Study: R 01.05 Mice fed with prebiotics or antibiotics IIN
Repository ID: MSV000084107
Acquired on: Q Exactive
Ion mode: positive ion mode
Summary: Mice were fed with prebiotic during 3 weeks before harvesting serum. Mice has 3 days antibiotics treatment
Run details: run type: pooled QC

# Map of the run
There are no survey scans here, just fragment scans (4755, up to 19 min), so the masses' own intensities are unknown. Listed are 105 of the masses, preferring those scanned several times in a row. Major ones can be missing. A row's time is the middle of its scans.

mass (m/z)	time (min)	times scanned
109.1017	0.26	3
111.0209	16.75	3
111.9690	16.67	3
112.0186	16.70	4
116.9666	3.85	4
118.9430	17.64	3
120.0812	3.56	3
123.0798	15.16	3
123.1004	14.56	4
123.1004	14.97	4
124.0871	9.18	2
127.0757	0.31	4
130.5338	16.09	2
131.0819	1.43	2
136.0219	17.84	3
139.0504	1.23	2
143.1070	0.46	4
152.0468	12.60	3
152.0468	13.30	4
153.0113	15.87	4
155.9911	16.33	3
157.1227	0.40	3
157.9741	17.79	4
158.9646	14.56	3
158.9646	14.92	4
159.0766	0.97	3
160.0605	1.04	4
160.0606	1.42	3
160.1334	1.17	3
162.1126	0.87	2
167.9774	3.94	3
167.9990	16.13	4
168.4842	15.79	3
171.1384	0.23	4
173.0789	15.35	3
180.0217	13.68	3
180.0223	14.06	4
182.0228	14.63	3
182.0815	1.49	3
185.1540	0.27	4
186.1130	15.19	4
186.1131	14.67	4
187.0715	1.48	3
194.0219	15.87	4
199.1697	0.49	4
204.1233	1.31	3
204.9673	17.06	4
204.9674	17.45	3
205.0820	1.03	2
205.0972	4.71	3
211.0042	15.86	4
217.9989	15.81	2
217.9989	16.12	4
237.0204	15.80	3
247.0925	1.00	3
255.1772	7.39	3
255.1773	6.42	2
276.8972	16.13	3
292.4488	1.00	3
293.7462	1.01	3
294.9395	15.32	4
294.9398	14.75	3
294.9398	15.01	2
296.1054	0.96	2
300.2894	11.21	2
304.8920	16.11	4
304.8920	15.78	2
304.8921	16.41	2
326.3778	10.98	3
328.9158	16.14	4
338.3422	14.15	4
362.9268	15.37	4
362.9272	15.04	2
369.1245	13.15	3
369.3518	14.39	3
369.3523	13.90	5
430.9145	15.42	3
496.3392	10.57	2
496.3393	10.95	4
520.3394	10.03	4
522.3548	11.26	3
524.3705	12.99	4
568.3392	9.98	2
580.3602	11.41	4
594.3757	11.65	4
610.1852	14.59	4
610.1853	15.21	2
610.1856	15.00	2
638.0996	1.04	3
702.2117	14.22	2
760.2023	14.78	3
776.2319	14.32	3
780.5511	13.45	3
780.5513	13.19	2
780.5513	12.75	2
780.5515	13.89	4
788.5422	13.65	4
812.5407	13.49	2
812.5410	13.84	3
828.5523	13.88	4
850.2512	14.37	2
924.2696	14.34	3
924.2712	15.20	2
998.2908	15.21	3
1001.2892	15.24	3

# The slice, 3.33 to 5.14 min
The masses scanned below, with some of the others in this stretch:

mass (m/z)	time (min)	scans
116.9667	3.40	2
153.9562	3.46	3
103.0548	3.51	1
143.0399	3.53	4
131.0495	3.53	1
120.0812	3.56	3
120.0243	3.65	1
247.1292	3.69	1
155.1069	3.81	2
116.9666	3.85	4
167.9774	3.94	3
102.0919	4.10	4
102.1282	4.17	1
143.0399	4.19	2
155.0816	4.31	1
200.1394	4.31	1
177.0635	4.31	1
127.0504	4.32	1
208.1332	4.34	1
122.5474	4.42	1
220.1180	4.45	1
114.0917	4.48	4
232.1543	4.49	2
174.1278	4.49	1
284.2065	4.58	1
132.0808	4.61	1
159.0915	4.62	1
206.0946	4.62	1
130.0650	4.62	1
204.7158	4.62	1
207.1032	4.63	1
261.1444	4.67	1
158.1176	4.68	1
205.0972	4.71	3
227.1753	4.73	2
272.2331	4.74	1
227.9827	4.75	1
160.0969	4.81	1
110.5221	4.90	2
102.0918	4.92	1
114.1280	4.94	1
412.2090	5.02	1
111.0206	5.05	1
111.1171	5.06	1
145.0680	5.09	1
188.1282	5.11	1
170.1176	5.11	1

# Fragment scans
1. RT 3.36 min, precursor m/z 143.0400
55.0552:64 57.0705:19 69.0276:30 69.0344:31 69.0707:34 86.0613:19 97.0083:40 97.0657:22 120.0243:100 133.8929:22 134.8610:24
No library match. Formula: undetermined.

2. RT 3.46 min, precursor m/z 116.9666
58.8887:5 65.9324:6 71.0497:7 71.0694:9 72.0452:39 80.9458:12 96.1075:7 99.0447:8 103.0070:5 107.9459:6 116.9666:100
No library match. Formula: undetermined. Precursor loses 2 H2O to 80.9458.

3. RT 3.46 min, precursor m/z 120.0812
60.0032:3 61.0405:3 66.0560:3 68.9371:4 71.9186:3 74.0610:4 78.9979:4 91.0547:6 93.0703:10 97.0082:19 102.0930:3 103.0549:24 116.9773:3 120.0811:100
Composition C8H10N+; not identified further.

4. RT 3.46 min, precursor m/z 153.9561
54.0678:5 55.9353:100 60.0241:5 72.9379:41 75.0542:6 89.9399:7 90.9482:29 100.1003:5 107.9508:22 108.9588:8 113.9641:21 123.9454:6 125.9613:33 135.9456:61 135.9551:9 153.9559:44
Likely inorganic or metal-containing ion.

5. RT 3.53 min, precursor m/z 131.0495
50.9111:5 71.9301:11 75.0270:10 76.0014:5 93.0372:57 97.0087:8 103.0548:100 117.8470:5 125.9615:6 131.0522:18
Composition C9H7O+; not identified further. This scan alone may not settle the call.
Peaks: 103.0548 C8H7+ (loss of CO)
Ranked candidates for C9H8O2 [M+H-H2O]+: Cinnamic acid, O=C(O)C=Cc1ccccc1, p=0.44; something else, p=0.56

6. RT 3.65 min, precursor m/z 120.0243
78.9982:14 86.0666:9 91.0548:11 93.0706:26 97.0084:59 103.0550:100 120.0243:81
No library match. Formula: undetermined.

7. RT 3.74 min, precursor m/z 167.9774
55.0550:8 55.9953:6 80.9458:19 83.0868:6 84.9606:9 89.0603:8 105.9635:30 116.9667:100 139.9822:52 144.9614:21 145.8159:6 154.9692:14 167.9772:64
Likely inorganic or metal-containing ion.

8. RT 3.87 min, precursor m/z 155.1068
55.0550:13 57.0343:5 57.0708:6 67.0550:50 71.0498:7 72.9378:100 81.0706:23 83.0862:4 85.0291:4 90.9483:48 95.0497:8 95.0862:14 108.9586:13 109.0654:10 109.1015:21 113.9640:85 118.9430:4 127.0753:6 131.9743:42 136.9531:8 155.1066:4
C9H15O2+; most likely C9H14O2 as [M+H]+. No structure assigned. Some main peaks are unassigned, so the spectrum may be mixed.

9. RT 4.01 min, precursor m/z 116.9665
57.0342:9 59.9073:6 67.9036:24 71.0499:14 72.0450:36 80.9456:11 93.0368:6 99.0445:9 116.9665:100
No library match. Formula: undetermined. Precursor loses 2 H2O to 80.9456.

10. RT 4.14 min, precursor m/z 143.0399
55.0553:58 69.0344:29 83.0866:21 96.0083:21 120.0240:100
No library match. Formula: undetermined.

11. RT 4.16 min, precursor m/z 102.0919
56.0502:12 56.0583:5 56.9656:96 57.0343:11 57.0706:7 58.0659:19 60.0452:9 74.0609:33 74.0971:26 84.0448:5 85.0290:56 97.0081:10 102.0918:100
Tentative composition C5H12NO+.

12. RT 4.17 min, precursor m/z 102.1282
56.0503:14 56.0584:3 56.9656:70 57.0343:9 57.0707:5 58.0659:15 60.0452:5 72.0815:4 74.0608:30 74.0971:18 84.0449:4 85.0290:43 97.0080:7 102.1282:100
C6H16N+; most likely C6H15N as [M+H]+. No structure assigned.

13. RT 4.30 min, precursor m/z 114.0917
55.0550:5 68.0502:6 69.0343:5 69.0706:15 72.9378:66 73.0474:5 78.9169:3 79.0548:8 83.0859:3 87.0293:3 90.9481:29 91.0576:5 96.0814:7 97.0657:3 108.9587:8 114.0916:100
C6H12NO+; most likely C6H11NO as [M+H]+. No structure assigned.

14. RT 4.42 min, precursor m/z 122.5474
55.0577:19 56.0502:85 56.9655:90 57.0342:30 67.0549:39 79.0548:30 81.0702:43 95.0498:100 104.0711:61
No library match. Formula: undetermined.

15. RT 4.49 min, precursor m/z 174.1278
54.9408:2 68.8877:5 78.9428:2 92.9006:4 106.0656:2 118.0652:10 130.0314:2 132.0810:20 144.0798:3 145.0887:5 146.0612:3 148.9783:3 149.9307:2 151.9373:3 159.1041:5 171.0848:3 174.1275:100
Likely 2,2,4-Trimethyl-1,2-dihydroquinoline, CC1=CC(C)(C)Nc2ccccc21 (C12H15N, [M+H]+). This scan alone may not settle the call.
Peaks: 174.1275 C12H16N+ precursor; 159.1041 C11H13N+•; 145.0887 C10H11N+•; 132.0810 C9H10N+ (loss of C3H6); 118.0652 C8H8N+ (loss of C4H8); 106.0656 C7H8N+ (loss of C5H8)
Ranked candidates for C12H15N [M+H]+: 2,2,4-Trimethyl-1,2-dihydroquinoline, CC1=CC(C)(C)Nc2ccccc21, p=0.71; something else, p=0.29

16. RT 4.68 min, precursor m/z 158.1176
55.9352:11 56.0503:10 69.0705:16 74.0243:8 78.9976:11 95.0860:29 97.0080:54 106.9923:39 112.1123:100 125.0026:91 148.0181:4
Composition C8H16NO2+; not identified further.

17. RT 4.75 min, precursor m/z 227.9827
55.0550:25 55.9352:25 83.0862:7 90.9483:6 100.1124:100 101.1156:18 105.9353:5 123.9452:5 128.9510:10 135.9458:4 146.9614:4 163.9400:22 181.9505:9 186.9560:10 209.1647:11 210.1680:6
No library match. Formula: undetermined.

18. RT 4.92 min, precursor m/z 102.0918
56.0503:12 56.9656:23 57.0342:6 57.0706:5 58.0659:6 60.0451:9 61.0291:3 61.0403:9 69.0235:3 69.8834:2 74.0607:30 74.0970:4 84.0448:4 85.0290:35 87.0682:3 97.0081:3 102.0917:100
Tentative composition C5H12NO+.

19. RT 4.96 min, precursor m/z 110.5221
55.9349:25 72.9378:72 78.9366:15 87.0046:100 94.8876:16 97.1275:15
Likely inorganic or metal-containing ion.

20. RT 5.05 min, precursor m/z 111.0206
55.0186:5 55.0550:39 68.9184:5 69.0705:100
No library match. Formula: undetermined.

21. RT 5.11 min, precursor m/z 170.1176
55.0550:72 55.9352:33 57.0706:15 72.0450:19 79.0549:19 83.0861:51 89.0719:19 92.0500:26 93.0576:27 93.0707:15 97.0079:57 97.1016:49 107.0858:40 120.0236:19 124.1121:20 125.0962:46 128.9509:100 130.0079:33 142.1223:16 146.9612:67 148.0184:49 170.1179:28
Tentative composition C9H16NO2+.
Peaks: 170.1179 C9H16NO2+ precursor; 142.1223 C8H16NO+ (loss of CO); 125.0962 C8H13O+ (loss of CH3NO); 124.1121 C8H14N+ (loss of CH2O2); 107.0858 C8H11+ (loss of CH5NO2); 97.1016 C7H13+ (loss of C2H3NO2); 93.0707 C7H9+ (loss of C2H7NO2); 93.0576 C6H7N+•; 92.0500 C6H6N+; 83.0861 C6H11+ (loss of C3H5NO2); 79.0549 C6H7+ (loss of C3H9NO2); 72.0450 C3H6NO+ (loss of C6H10O); 57.0706 C4H9+; 55.0550 C4H7+
Ranked candidates for C9H17NO3 [M+H-H2O]+: 9-amino-9-oxononanoic acid, NC(=O)CCCCCCCC(=O)O, p=0.11; something else, p=0.89

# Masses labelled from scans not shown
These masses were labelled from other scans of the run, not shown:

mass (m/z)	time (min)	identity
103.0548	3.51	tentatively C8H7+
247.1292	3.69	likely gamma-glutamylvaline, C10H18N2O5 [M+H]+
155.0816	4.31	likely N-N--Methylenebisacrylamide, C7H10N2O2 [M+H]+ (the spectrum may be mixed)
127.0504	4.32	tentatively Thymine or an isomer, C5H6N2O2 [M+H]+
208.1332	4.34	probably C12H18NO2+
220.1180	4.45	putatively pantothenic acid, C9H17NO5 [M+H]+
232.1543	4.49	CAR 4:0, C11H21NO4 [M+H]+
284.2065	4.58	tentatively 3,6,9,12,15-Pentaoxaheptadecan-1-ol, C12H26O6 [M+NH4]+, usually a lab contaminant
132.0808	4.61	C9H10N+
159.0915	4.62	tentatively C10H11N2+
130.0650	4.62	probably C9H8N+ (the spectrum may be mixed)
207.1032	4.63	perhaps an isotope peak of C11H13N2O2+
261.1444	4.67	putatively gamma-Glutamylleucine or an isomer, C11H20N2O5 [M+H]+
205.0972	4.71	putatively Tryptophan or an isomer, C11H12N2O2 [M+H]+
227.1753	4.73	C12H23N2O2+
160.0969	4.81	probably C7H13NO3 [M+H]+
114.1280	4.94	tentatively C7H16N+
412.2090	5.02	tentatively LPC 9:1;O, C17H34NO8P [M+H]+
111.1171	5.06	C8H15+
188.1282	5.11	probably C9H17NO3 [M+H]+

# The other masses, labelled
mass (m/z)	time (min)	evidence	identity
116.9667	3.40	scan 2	unknown
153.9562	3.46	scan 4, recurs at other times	probably an inorganic or metal-containing ion (perhaps background, or a peak's tail)
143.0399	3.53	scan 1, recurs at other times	unknown (perhaps background, or a peak's tail)
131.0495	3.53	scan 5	probably C9H7O+
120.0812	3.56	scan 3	probably C8H10N+
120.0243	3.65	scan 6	unknown
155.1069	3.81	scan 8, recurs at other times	probably C9H14O2 [M+H]+ (the spectrum may be mixed) (perhaps background, or a peak's tail)
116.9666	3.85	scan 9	unknown
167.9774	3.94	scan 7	probably an inorganic or metal-containing ion
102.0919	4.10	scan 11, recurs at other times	tentatively C5H12NO+ (perhaps background, or a peak's tail)
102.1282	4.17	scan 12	probably C6H15N [M+H]+
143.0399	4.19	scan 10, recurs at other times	unknown (perhaps background, or a peak's tail)
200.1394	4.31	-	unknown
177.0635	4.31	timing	probably [M+Na]+ of the molecule that gives 155.0816 (likely N-N--Methylenebisacrylamide)
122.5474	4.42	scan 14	unknown
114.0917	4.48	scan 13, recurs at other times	probably C6H11NO [M+H]+ (perhaps background, or a peak's tail)
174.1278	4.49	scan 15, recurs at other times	likely 2,2,4-Trimethyl-1,2-dihydroquinoline, C12H15N [M+H]+, usually a lab contaminant (perhaps background, or a peak's tail)
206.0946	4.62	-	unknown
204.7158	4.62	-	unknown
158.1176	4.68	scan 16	probably C8H16NO2+
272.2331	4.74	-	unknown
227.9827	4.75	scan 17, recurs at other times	unknown (perhaps background, or a peak's tail)
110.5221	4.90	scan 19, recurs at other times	probably an inorganic or metal-containing ion (perhaps background, or a peak's tail)
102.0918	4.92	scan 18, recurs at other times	tentatively C5H12NO+ (perhaps background, or a peak's tail)
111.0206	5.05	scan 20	unknown
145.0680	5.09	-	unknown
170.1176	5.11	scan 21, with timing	probably [M+H-H2O]+ of the molecule that gives 188.1282 (C9H17NO3)

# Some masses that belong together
- At 4.31 min, 2 masses probably come from one molecule, likely N-N--Methylenebisacrylamide (C7H10N2O2): 155.0816 [M+H]+ and 177.0635 [M+Na]+.
- At 5.11 min, 2 masses probably come from one molecule, C9H17NO3: 188.1282 [M+H]+ and 170.1176 [M+H-H2O]+.